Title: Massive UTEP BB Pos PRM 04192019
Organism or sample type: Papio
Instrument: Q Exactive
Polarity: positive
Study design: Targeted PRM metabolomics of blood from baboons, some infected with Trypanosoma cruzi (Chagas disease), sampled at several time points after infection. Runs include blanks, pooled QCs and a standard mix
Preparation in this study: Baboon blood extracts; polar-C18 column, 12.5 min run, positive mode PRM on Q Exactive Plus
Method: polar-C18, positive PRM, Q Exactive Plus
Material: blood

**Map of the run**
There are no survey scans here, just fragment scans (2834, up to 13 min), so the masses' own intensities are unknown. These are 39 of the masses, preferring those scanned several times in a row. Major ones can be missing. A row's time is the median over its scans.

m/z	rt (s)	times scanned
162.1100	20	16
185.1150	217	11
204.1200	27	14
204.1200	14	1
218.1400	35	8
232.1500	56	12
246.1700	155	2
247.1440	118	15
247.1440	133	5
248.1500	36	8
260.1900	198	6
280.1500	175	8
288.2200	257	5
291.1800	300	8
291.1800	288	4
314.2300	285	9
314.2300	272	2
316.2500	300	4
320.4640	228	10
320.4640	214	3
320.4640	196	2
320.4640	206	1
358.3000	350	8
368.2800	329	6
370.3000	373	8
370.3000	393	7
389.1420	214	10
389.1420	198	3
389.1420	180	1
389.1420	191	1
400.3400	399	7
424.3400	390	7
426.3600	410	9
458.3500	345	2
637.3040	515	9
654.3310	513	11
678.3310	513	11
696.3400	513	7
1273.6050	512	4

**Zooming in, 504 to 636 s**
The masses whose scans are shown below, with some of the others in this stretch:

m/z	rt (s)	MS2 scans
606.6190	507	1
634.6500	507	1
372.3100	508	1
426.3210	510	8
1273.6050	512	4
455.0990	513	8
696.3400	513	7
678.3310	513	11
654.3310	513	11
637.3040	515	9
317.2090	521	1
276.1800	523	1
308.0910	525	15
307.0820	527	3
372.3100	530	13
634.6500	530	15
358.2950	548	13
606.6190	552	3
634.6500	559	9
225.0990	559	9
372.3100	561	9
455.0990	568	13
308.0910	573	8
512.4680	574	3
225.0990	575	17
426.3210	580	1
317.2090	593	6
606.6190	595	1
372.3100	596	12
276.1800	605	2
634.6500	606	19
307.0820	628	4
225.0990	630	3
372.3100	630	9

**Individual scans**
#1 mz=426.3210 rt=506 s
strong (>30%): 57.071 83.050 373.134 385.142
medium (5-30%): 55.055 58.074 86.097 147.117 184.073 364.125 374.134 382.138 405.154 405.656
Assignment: Tentative composition C24H44NO5+. This scan alone may not settle the call. Confidence 0.81.
Peaks: 147.117 = C11H15+ | 86.097 = C5H12N+ | 83.050 = C5H7O+ | 57.071 = C4H9+ | 55.055 = C4H7+

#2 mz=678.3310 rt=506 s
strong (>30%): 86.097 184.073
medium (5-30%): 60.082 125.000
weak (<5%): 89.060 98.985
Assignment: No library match. Formula: undetermined. Low-mass fragments fit 86.097 C5H12N+, 60.082 C3H10N+.

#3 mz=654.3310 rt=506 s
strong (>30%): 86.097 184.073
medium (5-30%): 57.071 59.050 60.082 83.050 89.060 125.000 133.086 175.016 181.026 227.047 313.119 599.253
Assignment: Tentative composition C33H54NO8P2+. This scan alone may not settle the call. Confidence 0.77.
Peaks: 313.119 = C15H22O5P+ | 227.047 = C10H12O4P+ | 184.073 = C5H15NO4P+ | 181.026 = C5H10O5P+ | 175.016 = C6H8O4P+ | 125.000 = C2H6O4P+ | 83.050 = C5H7O+ | 59.050 = C3H7O+ | 57.071 = C4H9+

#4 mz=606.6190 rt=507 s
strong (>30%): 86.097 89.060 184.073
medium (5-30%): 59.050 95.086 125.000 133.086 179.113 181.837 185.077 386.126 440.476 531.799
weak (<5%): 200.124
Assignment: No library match. Formula: undetermined. Low-mass fragments fit 95.086 C7H11+, 89.060 C4H9O2+, 86.097 C5H12N+, 59.050 C3H7O+. Commonly read as 89.060 (polyethylene glycol unit), though other structures fit.

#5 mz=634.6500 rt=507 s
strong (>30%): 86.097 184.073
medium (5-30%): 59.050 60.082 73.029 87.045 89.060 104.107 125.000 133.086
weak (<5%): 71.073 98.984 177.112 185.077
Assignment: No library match. Formula: undetermined. Low-mass fragments fit 104.107 C5H14NO+, 89.060 C4H9O2+, 87.045 C4H7O2+, 86.097 C5H12N+, 73.029 C3H5O2+, 60.082 C3H10N+, 59.050 C3H7O+. Commonly read as 89.060 (polyethylene glycol unit), though other structures fit.

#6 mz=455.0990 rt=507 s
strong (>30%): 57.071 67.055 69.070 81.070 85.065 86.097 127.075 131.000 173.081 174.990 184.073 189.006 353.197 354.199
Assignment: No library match. Formula: undetermined. Low-mass fragments fit 86.097 C5H12N+, 81.070 C6H9+, 69.070 C5H9+, 67.055 C5H7+, 57.071 C4H9+.

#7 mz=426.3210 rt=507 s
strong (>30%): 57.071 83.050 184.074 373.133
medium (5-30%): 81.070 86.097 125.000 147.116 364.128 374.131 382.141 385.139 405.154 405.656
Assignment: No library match. Formula: undetermined. Low-mass fragments fit 86.097 C5H12N+, 81.070 C6H9+, 57.071 C4H9+.

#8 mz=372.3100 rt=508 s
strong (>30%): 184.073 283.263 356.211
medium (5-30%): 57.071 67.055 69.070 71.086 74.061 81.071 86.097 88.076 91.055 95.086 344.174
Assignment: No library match. Formula: undetermined. Low-mass fragments fit 95.086 C7H11+, 91.055 C7H7+, 88.076 C4H10NO+, 86.097 C5H12N+, 81.071 C6H9+, 74.061 C3H8NO+, 71.086 C5H11+, 69.070 C5H9+, 67.055 C5H7+, 57.071 C4H9+.

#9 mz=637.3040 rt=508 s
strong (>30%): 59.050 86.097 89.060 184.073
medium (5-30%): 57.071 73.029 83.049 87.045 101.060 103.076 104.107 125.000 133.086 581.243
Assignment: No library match. Formula: undetermined. Low-mass fragments fit 104.107 C5H14NO+, 89.060 C4H9O2+, 87.045 C4H7O2+, 86.097 C5H12N+, 73.029 C3H5O2+, 59.050 C3H7O+, 57.071 C4H9+. Commonly read as 89.060 (polyethylene glycol unit), though other structures fit.

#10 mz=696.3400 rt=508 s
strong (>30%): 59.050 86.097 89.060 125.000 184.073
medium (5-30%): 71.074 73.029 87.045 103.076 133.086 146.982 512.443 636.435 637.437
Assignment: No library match. Formula: undetermined. Low-mass fragments fit 89.060 C4H9O2+, 87.045 C4H7O2+, 86.097 C5H12N+, 73.029 C3H5O2+, 59.050 C3H7O+. Commonly read as 89.060 (polyethylene glycol unit), though other structures fit.

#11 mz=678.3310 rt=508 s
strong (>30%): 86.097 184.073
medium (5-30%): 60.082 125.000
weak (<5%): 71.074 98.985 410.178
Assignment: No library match. Formula: undetermined. Low-mass fragments fit 86.097 C5H12N+, 60.082 C3H10N+.

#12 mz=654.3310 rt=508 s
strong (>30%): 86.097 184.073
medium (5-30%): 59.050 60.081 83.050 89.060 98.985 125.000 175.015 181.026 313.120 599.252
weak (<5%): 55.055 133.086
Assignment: Tentative composition C33H54NO8P2+. This scan alone may not settle the call. Confidence 0.78.
Peaks: 313.120 = C15H22O5P+ | 184.073 = C5H15NO4P+ | 181.026 = C5H10O5P+ | 175.015 = C6H8O4P+ | 125.000 = C2H6O4P+ | 98.985 = H4O4P+ | 83.050 = C5H7O+ | 59.050 = C3H7O+ | 55.055 = C4H7+

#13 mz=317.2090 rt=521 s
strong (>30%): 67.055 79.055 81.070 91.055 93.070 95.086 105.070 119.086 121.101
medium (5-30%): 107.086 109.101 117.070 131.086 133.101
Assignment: Tentative composition C20H29O3+. Confidence 0.60.
Peaks: 133.101 = C10H13+ | 131.086 = C10H11+ | 121.101 = C9H13+ | 119.086 = C9H11+ | 117.070 = C9H9+ | 109.101 = C8H13+ | 107.086 = C8H11+ | 105.070 = C8H9+ | 95.086 = C7H11+ | 93.070 = C7H9+ | 91.055 = C7H7+ | 81.070 = C6H9+ | 79.055 = C6H7+ | 67.055 = C5H7+

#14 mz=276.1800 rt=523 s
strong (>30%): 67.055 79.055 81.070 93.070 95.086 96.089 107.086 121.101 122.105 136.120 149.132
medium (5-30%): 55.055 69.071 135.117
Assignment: Tentative composition C13H26NO5+. Confidence 0.53.
Peaks: 149.132 = C11H17+ | 135.117 = C10H15+ | 121.101 = C9H13+ | 107.086 = C8H11+ | 95.086 = C7H11+ | 93.070 = C7H9+ | 81.070 = C6H9+ | 79.055 = C6H7+ | 69.071 = C5H9+ | 67.055 = C5H7+ | 55.055 = C4H7+

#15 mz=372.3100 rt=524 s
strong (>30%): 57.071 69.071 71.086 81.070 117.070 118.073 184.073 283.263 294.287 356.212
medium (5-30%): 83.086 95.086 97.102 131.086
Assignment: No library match. Formula: undetermined. Low-mass fragments fit 131.086 C10H11+, 117.070 C9H9+, 97.102 C7H13+, 95.086 C7H11+, 83.086 C6H11+, 81.070 C6H9+, 71.086 C5H11+, 69.071 C5H9+, 57.071 C4H9+.

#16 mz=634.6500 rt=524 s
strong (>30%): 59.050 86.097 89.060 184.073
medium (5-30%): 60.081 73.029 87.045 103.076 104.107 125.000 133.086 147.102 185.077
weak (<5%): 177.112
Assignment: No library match. Formula: undetermined. Low-mass fragments fit 104.107 C5H14NO+, 89.060 C4H9O2+, 87.045 C4H7O2+, 86.097 C5H12N+, 73.029 C3H5O2+, 60.081 C3H10N+, 59.050 C3H7O+. Commonly read as 89.060 (polyethylene glycol unit), though other structures fit.

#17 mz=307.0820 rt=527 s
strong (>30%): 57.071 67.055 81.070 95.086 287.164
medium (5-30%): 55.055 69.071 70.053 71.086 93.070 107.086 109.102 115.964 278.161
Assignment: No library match. Formula: undetermined. Low-mass fragments fit 109.102 C8H13+, 107.086 C8H11+, 95.086 C7H11+, 93.070 C7H9+, 81.070 C6H9+, 71.086 C5H11+, 69.071 C5H9+, 67.055 C5H7+, 57.071 C4H9+, 55.055 C4H7+.

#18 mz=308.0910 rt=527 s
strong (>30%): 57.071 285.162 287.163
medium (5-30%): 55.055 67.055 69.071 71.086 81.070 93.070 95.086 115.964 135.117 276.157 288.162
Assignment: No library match. Formula: undetermined. Low-mass fragments fit 95.086 C7H11+, 93.070 C7H9+, 81.070 C6H9+, 71.086 C5H11+, 69.071 C5H9+, 67.055 C5H7+, 57.071 C4H9+, 55.055 C4H7+.

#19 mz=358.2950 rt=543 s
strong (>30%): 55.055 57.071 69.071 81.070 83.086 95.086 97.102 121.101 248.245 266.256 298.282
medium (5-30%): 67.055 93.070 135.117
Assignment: Ion formula C20H40NO4+; adduct and structure open. This scan alone may not settle the call. Confidence 0.92.
Peaks: 135.117 = C10H15+ | 121.101 = C9H13+ | 97.102 = C7H13+ | 95.086 = C7H11+ | 93.070 = C7H9+ | 83.086 = C6H11+ | 81.070 = C6H9+ | 69.071 = C5H9+ | 67.055 = C5H7+ | 57.071 = C4H9+ | 55.055 = C4H7+

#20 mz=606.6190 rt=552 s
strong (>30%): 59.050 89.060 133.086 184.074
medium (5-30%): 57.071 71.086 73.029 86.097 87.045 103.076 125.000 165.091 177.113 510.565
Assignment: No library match. Formula: undetermined. Low-mass fragments fit 89.060 C4H9O2+, 87.045 C4H7O2+, 86.097 C5H12N+, 73.029 C3H5O2+, 71.086 C5H11+, 59.050 C3H7O+, 57.071 C4H9+. Commonly read as 89.060 (polyethylene glycol unit), though other structures fit.

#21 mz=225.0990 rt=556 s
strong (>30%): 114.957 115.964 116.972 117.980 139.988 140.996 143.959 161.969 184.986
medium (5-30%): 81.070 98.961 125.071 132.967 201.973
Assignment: Likely inorganic or metal-containing ion. This scan alone may not settle the call. Confidence 0.78.

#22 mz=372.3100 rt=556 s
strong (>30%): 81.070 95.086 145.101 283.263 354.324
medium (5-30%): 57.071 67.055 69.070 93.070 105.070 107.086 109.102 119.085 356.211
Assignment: Tentative composition C21H42NO4+. This scan alone may not settle the call. Confidence 0.76.
Peaks: 283.263 = C18H35O2+ (C3H7NO2 lost) | 145.101 = C11H13+ | 119.085 = C9H11+ | 109.102 = C8H13+ | 107.086 = C8H11+ | 105.070 = C8H9+ | 95.086 = C7H11+ | 93.070 = C7H9+ | 81.070 = C6H9+ | 69.070 = C5H9+ | 67.055 = C5H7+ | 57.071 = C4H9+

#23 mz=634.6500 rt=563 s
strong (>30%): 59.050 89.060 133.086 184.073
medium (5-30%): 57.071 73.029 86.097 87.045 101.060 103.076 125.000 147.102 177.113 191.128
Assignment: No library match. Formula: undetermined. Low-mass fragments fit 89.060 C4H9O2+, 87.045 C4H7O2+, 86.097 C5H12N+, 73.029 C3H5O2+, 59.050 C3H7O+, 57.071 C4H9+. Commonly read as 89.060 (polyethylene glycol unit), though other structures fit.

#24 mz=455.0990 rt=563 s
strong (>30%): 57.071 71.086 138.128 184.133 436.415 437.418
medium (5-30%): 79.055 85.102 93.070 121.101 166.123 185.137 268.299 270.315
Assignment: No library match. Formula: undetermined. Low-mass fragments fit 93.070 C7H9+, 85.102 C6H13+, 79.055 C6H7+, 71.086 C5H11+, 57.071 C4H9+.

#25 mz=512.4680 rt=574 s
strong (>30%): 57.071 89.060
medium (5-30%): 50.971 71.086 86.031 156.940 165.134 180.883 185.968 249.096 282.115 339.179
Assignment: Tentative composition C31H62NO4+.

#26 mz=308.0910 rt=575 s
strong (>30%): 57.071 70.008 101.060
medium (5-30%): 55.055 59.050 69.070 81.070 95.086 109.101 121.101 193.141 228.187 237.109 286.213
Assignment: Tentative composition C18H14NO4+. This scan alone may not settle the call.

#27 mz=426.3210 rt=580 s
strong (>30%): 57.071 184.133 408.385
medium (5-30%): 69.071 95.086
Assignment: Tentative composition C24H44NO5+. Confidence 0.52.
Structure candidates for C24H40O5 [M+NH4]+, most likely first: CC(=O)OCCCCCCCCCCCCCCCCCC1=C(C)C(=O)OC1=O (12%) | other (88%)
Peaks: 184.133 = C10H18NO2+ | 95.086 = C7H11+ | 69.071 = C5H9+ | 57.071 = C4H9+

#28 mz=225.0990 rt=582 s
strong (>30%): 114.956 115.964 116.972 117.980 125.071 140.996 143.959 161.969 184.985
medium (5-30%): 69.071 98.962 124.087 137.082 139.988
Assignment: Likely inorganic or metal-containing ion. This scan alone may not settle the call. Confidence 0.78.

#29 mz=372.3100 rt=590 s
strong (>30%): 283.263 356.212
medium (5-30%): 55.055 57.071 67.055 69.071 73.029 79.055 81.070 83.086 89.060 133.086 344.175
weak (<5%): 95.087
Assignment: Tentative composition C21H42NO4+. Confidence 0.63.
Peaks: 283.263 = C18H35O2+ (C3H7NO2 lost) | 95.087 = C7H11+ | 83.086 = C6H11+ | 81.070 = C6H9+ | 79.055 = C6H7+ | 73.029 = C3H5O2+ | 69.071 = C5H9+ | 67.055 = C5H7+ | 57.071 = C4H9+ | 55.055 = C4H7+

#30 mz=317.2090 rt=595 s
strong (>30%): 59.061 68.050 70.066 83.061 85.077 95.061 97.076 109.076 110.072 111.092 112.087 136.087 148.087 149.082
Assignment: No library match. Formula: undetermined. Low-mass fragments fit 111.092 C6H11N2+, 109.076 C6H9N2+, 97.076 C5H9N2+, 95.061 C5H7N2+, 85.077 C4H9N2+, 83.061 C4H7N2+, 70.066 C4H8N+, 68.050 C4H6N+, 59.061 C2H7N2+. Commonly read as 70.066 (proline immonium), though other structures fit.

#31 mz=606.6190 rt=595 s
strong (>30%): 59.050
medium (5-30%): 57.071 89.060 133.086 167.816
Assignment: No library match. Candidate ion formulas, none certain: C40H80NO2+, score 0.86. Assuming C40H80NO2+: fragments: 59.050 C3H7O+, 57.071 C4H9+.

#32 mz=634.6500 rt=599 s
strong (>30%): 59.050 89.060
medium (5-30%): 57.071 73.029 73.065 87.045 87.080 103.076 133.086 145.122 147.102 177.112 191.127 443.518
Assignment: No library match. Formula: undetermined. Low-mass fragments fit 89.060 C4H9O2+, 87.045 C4H7O2+, 73.029 C3H5O2+, 59.050 C3H7O+, 57.071 C4H9+. Commonly read as 89.060 (polyethylene glycol unit), though other structures fit.

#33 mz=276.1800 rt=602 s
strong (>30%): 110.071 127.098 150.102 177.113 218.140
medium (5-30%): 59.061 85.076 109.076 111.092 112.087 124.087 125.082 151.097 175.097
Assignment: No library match. Formula: undetermined. Low-mass fragments fit 111.092 C6H11N2+, 109.076 C6H9N2+, 85.076 C4H9N2+, 59.061 C2H7N2+.

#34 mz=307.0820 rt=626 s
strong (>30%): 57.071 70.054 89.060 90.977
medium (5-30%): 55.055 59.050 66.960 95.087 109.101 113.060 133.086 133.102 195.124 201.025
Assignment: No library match. Formula: undetermined. Low-mass fragments fit 133.102 C10H13+, 109.101 C8H13+, 95.087 C7H11+, 89.060 C4H9O2+, 59.050 C3H7O+, 57.071 C4H9+, 55.055 C4H7+. Commonly read as 89.060 (polyethylene glycol unit), though other structures fit.

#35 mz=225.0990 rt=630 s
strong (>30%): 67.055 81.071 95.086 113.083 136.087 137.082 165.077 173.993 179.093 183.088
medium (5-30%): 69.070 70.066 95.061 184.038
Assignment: Ion C9H13N4O3+, likely [M+H]+ of C9H12N4O3; structure open. This scan alone may not settle the call. Confidence 0.79.
Peaks: 183.088 = C7H11N4O2+ (C2H2O lost) | 179.093 = C8H11N4O+ (CH2O2 lost) | 165.077 = C7H9N4O+ (C2H4O2 lost) | 137.082 = C6H9N4+ (C3H4O3 lost) | 136.087 = C7H10N3+ (C2H3NO3 lost) | 113.083 = C4H9N4+ | 95.086 = C7H11+ | 95.061 = C5H7N2+ | 81.071 = C6H9+ | 70.066 = C4H8N+ | 69.070 = C5H9+ | 67.055 = C5H7+

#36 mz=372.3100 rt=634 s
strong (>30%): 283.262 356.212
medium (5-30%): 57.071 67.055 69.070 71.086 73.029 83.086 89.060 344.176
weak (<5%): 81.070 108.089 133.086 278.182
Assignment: Tentative composition C21H42NO4+. This scan alone may not settle the call. Confidence 0.85.
Peaks: 283.262 = C18H35O2+ (C3H7NO2 lost) | 83.086 = C6H11+ | 81.070 = C6H9+ | 73.029 = C3H5O2+ | 71.086 = C5H11+ | 69.070 = C5H9+ | 67.055 = C5H7+ | 57.071 = C4H9+

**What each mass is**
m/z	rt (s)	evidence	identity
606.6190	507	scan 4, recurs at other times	unknown (perhaps background, or a peak's tail)
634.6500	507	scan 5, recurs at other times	unknown (perhaps background, or a peak's tail)
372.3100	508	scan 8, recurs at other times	unknown (perhaps background, or a peak's tail)
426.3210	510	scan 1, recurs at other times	tentatively C24H44NO5+ (perhaps background, or a peak's tail)
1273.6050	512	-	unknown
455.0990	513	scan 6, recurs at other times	unknown (perhaps background, or a peak's tail)
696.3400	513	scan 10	unknown
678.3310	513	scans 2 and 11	unknown
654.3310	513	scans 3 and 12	tentatively C33H54NO8P2+
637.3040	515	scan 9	unknown
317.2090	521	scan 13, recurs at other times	tentatively C20H29O3+ (perhaps background, or a peak's tail)
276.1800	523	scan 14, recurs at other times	tentatively C13H26NO5+ (perhaps background, or a peak's tail)
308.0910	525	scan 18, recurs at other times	unknown (perhaps background, or a peak's tail)
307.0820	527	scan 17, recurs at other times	unknown (perhaps background, or a peak's tail)
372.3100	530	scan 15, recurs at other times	unknown (perhaps background, or a peak's tail)
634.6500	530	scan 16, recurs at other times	unknown (perhaps background, or a peak's tail)
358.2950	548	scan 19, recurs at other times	probably C20H40NO4+ (perhaps background, or a peak's tail)
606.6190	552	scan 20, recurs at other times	unknown (perhaps background, or a peak's tail)
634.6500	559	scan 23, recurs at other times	unknown (perhaps background, or a peak's tail)
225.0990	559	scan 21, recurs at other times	probably an inorganic or metal-containing ion (perhaps background, or a peak's tail)
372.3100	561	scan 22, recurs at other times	tentatively C21H42NO4+ (perhaps background, or a peak's tail)
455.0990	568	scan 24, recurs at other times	unknown (perhaps background, or a peak's tail)
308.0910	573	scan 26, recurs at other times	tentatively C18H14NO4+ (perhaps background, or a peak's tail)
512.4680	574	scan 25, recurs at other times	tentatively C31H62NO4+ (perhaps background, or a peak's tail)
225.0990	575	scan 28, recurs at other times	probably an inorganic or metal-containing ion (perhaps background, or a peak's tail)
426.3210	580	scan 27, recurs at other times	tentatively C24H44NO5+ (perhaps background, or a peak's tail)
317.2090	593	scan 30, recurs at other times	unknown (perhaps background, or a peak's tail)
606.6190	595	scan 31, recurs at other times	unknown (perhaps background, or a peak's tail)
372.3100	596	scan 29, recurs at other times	tentatively C21H42NO4+ (perhaps background, or a peak's tail)
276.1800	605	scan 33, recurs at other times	unknown (perhaps background, or a peak's tail)
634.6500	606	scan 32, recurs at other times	unknown (perhaps background, or a peak's tail)
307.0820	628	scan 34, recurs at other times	unknown (perhaps background, or a peak's tail)
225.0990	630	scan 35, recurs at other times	probably C9H12N4O3 [M+H]+ (perhaps background, or a peak's tail)
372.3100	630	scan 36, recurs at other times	tentatively C21H42NO4+ (perhaps background, or a peak's tail)